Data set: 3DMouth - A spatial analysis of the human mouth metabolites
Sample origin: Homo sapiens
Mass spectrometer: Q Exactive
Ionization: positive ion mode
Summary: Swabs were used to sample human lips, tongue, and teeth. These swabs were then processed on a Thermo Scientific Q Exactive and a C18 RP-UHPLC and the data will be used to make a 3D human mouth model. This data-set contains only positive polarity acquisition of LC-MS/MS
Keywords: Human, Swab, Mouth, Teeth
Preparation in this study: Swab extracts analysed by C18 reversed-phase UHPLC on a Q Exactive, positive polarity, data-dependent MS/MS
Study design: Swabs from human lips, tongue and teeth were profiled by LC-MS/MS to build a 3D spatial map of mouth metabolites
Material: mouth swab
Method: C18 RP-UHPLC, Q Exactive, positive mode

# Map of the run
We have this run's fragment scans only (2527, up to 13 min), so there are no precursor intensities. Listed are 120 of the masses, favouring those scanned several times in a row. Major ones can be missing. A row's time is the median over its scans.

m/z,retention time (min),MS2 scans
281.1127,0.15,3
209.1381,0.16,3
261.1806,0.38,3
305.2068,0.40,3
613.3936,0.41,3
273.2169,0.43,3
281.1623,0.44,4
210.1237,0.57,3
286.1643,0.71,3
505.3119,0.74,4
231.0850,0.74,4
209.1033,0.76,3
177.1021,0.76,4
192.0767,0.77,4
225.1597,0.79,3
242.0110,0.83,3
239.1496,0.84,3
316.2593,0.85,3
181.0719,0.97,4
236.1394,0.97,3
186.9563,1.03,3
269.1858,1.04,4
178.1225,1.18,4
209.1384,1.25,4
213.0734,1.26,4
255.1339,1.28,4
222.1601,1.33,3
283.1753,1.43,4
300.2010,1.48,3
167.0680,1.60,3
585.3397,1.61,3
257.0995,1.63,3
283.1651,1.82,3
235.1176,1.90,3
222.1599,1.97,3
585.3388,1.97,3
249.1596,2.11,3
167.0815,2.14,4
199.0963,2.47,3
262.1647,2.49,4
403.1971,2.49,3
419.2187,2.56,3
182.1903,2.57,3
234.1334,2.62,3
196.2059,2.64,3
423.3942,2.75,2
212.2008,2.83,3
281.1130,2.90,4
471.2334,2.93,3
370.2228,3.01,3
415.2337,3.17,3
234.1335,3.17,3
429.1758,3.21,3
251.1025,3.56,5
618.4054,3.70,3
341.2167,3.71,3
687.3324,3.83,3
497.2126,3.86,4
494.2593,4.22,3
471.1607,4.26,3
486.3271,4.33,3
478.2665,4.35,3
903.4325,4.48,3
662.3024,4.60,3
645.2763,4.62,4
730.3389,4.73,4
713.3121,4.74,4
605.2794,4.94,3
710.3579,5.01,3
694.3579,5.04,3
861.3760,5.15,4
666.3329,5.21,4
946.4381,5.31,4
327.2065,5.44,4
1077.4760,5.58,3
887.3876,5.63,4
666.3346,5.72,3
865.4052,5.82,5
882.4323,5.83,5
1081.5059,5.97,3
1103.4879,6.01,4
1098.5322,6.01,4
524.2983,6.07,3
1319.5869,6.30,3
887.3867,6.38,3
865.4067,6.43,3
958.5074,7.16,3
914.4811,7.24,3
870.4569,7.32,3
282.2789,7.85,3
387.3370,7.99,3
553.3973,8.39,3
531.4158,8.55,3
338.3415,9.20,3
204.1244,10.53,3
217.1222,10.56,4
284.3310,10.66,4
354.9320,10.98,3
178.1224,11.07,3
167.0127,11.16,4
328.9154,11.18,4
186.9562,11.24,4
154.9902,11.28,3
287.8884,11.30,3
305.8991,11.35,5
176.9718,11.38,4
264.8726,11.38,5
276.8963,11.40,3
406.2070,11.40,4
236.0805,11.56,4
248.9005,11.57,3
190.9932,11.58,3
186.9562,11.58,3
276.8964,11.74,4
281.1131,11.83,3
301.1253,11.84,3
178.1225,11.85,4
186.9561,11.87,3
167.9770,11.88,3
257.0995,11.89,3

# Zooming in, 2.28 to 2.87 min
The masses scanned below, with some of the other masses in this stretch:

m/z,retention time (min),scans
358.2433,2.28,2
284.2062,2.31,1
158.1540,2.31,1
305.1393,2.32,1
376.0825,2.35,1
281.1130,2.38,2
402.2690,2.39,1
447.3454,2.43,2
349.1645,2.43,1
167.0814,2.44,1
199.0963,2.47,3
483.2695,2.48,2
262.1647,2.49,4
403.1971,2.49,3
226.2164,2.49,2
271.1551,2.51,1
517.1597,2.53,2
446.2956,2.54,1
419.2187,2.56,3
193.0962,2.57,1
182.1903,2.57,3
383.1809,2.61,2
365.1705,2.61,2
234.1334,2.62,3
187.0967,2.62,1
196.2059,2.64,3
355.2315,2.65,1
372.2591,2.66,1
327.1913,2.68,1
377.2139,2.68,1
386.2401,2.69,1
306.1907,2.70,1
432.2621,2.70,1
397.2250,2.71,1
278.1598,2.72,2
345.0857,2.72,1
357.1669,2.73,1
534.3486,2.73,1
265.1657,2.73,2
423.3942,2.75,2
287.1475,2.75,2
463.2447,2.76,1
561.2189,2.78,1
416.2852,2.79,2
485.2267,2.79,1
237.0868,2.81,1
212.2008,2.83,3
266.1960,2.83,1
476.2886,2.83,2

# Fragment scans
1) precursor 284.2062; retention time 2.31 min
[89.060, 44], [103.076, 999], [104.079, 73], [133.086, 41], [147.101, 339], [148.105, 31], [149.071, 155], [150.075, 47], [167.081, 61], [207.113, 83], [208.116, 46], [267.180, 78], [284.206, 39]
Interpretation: [M+NH4]+ of C12H26O6, probably 2,5,8,11,14,17-Hexaoxaoctadecane, COCCOCCOCCOCCOCCOC.
Fragment ions:
89.060 C4H9O2+ (*COCCOC)
103.076 C5H11O2+ (*CCOCCOC)
133.086 C6H13O3+ (*COCCOCCOC)
147.101 C7H15O3+ (*CCOCCOCCOC)
267.180 C12H27O6+
284.206 C12H30NO6+ precursor
Possible structures for C12H26O6 [M+NH4]+ (probability):
2,5,8,11,14,17-Hexaoxaoctadecane, COCCOCCOCCOCCOCCOC: 81%
something else: 19%

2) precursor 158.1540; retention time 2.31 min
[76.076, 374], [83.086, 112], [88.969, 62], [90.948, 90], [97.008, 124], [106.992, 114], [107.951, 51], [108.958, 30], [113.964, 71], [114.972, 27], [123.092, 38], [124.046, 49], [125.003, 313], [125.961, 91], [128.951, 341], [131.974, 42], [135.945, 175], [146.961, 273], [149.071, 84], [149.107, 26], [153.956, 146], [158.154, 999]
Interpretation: C9H20NO+; most likely C9H19NO as [M+H]+. No structure assigned. Much of the strong signal is not assigned to this ion.

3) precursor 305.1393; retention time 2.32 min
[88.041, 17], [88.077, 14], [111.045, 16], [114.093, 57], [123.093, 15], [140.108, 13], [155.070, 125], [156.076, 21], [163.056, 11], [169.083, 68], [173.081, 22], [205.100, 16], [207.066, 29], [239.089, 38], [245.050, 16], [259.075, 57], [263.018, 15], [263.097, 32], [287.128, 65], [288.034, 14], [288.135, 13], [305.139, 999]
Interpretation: Mass differences fit H2O to 287.128. Small ions: 123.093 C7H11N2+, 88.077 C4H10NO+, 88.041 C3H6NO2+.

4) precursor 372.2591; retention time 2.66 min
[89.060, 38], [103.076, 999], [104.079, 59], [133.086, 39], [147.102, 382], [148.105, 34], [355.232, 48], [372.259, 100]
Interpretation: [M+NH4]+ of C16H34O8, probably COCCOCCOCCOCCOCCOCCOCCOC. Class: Organooxygen compounds.
Fragment ions:
103.076 C5H11O2+ (*CCOCCOC)
147.102 C7H15O3+ (*CCOCCOCCOC)
355.232 C16H35O8+
372.259 C16H38NO8+ precursor
Possible structures for C16H34O8 [M+NH4]+ (probability):
COCCOCCOCCOCCOCCOCCOCCOC: 80%
something else: 20%

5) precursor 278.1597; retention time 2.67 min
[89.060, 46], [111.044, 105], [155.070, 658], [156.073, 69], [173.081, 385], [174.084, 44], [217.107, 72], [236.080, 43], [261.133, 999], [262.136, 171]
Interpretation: [M+NH4]+ of C12H20O6; best candidate, uncertain: 1,4,7,10-tetraoxacyclohexadecane-11,16-dione, O=C1CCCCC(=O)OCCOCCOCCO1.
Fragment ions:
89.060 C4H9O2+
111.044 C6H7O2+
173.081 C8H13O4+
217.107 C10H17O5+
261.133 C12H21O6+
Possible structures for C12H20O6 [M+NH4]+ (probability):
1,4,7,10-tetraoxacyclohexadecane-11,16-dione, O=C1CCCCC(=O)OCCOCCOCCO1: 61%
something else: 39%

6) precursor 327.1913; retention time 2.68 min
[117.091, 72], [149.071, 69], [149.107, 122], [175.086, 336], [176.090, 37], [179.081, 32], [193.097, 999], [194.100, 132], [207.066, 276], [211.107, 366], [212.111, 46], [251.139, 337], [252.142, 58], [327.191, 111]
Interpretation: Formula candidates: C16H27N2O5+, score 0.21.

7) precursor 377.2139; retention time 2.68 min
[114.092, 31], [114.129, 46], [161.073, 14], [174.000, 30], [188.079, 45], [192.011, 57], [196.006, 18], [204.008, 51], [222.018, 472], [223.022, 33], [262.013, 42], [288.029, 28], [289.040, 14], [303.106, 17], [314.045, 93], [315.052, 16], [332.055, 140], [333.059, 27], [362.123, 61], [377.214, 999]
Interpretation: Appears at about the same time as scan 4, and the two masses fit one molecule, C16H34O8, as [M+NH4]+ there and [M+Na]+ here. The ion is then C16H34NaO8+.

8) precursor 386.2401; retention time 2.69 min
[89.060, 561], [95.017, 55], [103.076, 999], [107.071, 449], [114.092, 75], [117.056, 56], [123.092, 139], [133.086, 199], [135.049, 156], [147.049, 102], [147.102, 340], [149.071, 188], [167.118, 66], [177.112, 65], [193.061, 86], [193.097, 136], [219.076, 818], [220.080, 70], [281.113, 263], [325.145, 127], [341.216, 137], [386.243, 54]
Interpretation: Tentative composition C16H36NO9+.
Fragment ions:
89.060 C4H9O2+
103.076 C5H11O2+
107.071 C4H11O3+
117.056 C5H9O3+
133.086 C6H13O3+
147.102 C7H15O3+
177.112 C8H17O4+
341.216 C15H33O8+
386.243 C16H36NO9+ precursor
Possible structures for C16H32O9 [M+NH4]+ (probability):
COCCOCCOCCOCCOCCOCCOCCC(=O)O: 10%
COCCOCCOCCOCCOCCOCCOCCOC=O: 5%
something else: 85%

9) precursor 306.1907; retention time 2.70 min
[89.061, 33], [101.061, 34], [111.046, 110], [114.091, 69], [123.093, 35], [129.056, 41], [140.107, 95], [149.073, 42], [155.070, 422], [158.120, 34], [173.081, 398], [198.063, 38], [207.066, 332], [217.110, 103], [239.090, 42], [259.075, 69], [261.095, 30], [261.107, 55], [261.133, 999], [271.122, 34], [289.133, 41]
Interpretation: Tentative composition C15H24N5O2+. This ion alone may not settle the call.
Fragment ions:
111.046 C6H7O2+
114.091 C6H12NO+
140.107 C8H14NO+
149.073 C8H9N2O+
173.081 C9H9N4+
217.110 C11H13N4O+
261.133 C13H17N4O2+

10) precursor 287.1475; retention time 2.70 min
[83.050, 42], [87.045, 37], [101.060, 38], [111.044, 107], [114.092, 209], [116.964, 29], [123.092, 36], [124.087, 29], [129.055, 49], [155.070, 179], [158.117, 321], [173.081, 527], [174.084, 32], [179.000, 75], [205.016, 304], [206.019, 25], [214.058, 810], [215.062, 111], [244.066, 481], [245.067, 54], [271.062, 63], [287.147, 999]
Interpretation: Tentative composition C13H20N4NaO2+. This ion alone may not settle the call.
Fragment ions:
83.050 C5H7O+
87.045 C4H7O2+
101.060 C5H9O2+
111.044 C6H7O2+
114.092 C6H12NO+
123.092 C7H11N2+
158.117 C8H16NO2+
173.081 C7H10N4Na+
214.058 C9H9N3NaO2+
287.147 C13H20N4NaO2+ precursor

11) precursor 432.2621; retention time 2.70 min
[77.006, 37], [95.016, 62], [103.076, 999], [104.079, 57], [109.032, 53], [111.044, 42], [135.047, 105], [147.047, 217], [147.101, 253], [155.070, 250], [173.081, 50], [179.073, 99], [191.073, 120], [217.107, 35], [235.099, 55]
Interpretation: Not annotated.

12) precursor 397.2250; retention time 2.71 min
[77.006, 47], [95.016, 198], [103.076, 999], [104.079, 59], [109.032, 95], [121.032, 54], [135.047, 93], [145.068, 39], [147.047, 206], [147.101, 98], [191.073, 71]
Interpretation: Formula candidates: C18H37O7S+, score 0.51. Top candidate: [M+H]+ of C18H36O7S. Under C18H37O7S+: assigned product ions: 191.073 C8H15O3S+, 147.101 C7H15O3+, 147.047 C6H11O2S+, 135.047 C5H11O2S+, 121.032 C4H9O2S+, 109.032 C3H9O2S+, 103.076 C5H11O2+, 95.016 C2H7O2S+, 77.006 C2H5OS+.

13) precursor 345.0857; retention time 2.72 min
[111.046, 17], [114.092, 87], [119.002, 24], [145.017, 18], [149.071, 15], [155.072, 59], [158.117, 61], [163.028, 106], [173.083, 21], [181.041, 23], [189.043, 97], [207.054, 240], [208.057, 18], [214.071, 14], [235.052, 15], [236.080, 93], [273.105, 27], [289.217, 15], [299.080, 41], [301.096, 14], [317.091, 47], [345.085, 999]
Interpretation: Mass differences fit CO to 317.091, CH2O2 to 299.080. Formula candidates: C12H17N4O6S+, score 0.23; C14H18ClN2O6+, score 0.14.

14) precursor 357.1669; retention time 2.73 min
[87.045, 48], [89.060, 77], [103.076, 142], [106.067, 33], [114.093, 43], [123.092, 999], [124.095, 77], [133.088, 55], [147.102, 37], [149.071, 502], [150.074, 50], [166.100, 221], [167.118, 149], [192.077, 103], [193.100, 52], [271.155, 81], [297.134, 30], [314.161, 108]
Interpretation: Tentative composition C17H21N6O3+.
Fragment ions:
87.045 C4H7O2+
103.076 C5H11O2+
114.093 C6H12NO+
123.092 C7H11N2+
149.071 C8H9N2O+
167.118 C9H15N2O+
192.077 C9H10N3O2+
314.161 C16H20N5O2+

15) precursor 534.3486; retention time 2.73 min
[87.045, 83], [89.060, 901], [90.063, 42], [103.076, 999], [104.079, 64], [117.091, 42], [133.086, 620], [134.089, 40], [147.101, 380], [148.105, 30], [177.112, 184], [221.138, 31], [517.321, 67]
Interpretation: [M+NH4]+ of C23H48O12, probably COCCOCCOCCOCCOCCOCCOCCOCCOCCOCCOCCO. Class: Organooxygen compounds.
Fragment ions:
87.045 C4H7O2+
89.060 C4H9O2+
103.076 C5H11O2+ (*CCOCCOC)
117.091 C6H13O2+
133.086 C6H13O3+
147.101 C7H15O3+ (*CCOCCOCCOC)
177.112 C8H17O4+
517.321 C23H49O12+
Possible structures for C23H48O12 [M+NH4]+ (probability):
COCCOCCOCCOCCOCCOCCOCCOCCOCCOCCOCCO: 77%
something else: 23%

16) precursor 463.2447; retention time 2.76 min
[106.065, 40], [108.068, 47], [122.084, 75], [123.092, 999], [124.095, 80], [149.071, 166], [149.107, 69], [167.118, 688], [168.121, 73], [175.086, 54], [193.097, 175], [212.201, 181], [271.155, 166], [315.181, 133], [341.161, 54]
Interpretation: C25H31N6O3+; most likely C25H30N6O3 as [M+H]+. No structure assigned. Class: Benzene and substituted derivatives.
Fragment ions:
123.092 C7H11N2+
149.071 C8H9N2O+
149.107 C9H13N2+
167.118 C9H15N2O+
175.086 C10H11N2O+
193.097 C10H13N2O2+
315.181 C17H23N4O2+
341.161 C18H21N4O3+

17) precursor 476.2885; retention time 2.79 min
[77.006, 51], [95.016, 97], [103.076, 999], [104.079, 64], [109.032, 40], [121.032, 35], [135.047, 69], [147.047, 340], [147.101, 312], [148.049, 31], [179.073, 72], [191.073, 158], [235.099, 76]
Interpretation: Tentative composition C20H46NO9S+.
Fragment ions:
77.006 C2H5OS+
95.016 C2H7O2S+
103.076 C5H11O2+
109.032 C3H9O2S+
135.047 C5H11O2S+
147.047 C6H11O2S+
147.101 C7H15O3+
179.073 C7H15O3S+

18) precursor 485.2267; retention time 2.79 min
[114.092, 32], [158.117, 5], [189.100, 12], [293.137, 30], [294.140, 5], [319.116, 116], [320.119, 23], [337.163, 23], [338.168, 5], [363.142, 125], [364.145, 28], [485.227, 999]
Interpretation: Elutes with scan 16, and the two masses fit one molecule, C25H30N6O3, as [M+H]+ there and [M+Na]+ here. That would make the ion C25H30N6NaO3+.
Fragment ions:
114.092 C6H12NO+
158.117 C8H16NO2+
337.163 C17H22N4NaO2+
485.227 C25H30N6NaO3+ precursor

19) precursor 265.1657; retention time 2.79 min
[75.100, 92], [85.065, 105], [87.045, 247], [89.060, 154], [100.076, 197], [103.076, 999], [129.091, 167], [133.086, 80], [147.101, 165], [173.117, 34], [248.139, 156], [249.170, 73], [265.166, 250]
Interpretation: Tentative composition C13H21N4O2+. A better scan would help confirm this.
Fragment ions:
85.065 C5H9O+
87.045 C4H7O2+
100.076 C5H10NO+
103.076 C5H11O2+
129.091 C7H13O2+
248.139 C13H18N3O2+
265.166 C13H21N4O2+ precursor

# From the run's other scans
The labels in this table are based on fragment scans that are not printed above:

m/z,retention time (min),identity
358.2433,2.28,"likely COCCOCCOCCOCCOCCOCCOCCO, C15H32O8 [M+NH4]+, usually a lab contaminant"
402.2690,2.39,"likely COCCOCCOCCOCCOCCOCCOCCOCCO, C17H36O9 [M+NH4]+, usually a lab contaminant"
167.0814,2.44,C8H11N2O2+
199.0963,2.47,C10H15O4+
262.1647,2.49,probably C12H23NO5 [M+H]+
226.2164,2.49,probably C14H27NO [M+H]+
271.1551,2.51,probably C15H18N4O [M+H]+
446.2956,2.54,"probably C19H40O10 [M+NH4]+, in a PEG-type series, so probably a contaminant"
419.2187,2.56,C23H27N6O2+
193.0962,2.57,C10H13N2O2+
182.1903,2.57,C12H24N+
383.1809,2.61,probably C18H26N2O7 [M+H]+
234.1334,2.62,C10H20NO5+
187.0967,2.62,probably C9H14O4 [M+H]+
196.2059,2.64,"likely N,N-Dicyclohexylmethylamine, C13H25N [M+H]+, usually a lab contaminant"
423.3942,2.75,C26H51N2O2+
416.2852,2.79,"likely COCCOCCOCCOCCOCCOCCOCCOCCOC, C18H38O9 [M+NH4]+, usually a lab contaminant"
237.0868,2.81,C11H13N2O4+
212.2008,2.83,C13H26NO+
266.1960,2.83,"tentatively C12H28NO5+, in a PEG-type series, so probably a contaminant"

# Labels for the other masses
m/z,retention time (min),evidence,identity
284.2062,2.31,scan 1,"likely 2,5,8,11,14,17-Hexaoxaoctadecane, C12H26O6 [M+NH4]+, usually a lab contaminant"
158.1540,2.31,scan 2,probably C9H19NO [M+H]+ (the spectrum may be mixed)
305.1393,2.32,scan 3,unknown
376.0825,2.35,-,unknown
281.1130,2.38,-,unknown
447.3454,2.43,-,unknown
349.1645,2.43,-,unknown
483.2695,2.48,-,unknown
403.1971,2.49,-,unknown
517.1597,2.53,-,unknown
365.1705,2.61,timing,probably [M+H-H2O]+ of the molecule that gives 383.1809 (C18H26N2O7)
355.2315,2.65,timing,"probably [M+H]+ of the molecule that gives 372.2591 (likely COCCOCCOCCOCCOCCOCCOCCOC), usually a lab contaminant"
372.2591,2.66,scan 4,"likely COCCOCCOCCOCCOCCOCCOCCOC, C16H34O8 [M+NH4]+, usually a lab contaminant"
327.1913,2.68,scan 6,unknown
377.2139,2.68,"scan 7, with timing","probably [M+Na]+ of the molecule that gives 372.2591 (likely COCCOCCOCCOCCOCCOCCOCCOC), usually a lab contaminant"
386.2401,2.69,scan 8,tentatively C16H36NO9+
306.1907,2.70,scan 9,tentatively C15H24N5O2+
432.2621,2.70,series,"probably an ethoxylated polymer, one of a series 44.026 Da apart in neutral mass"
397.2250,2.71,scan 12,unknown
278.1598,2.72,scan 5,"tentatively 1,4,7,10-tetraoxacyclohexadecane-11,16-dione, C12H20O6 [M+NH4]+, usually a lab contaminant"
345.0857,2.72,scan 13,unknown
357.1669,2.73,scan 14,tentatively C17H21N6O3+
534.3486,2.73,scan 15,"likely COCCOCCOCCOCCOCCOCCOCCOCCOCCOCCOCCO, C23H48O12 [M+NH4]+, usually a lab contaminant"
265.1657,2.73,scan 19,tentatively C13H21N4O2+
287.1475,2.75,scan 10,tentatively C13H20N4NaO2+
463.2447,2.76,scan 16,probably C25H30N6O3 [M+H]+
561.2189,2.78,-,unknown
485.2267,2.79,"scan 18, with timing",probably [M+Na]+ of the molecule that gives 463.2447 (C25H30N6O3)
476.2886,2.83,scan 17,"tentatively C20H46NO9S+, in a PEG-type series, so probably a contaminant"

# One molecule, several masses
- At 2.61 min, 2 masses probably come from one molecule, C18H26N2O7: 383.1809 [M+H]+ and 365.1705 [M+H-H2O]+.
- At 2.66 min, 3 masses probably come from one molecule, likely COCCOCCOCCOCCOCCOCCOCCOC (C16H34O8), usually a lab contaminant: 372.2591 [M+NH4]+, 355.2315 [M+H]+ and 377.2139 [M+Na]+.
- At 2.76 min, 2 masses probably come from one molecule, C25H30N6O3: 463.2447 [M+H]+ and 485.2267 [M+Na]+.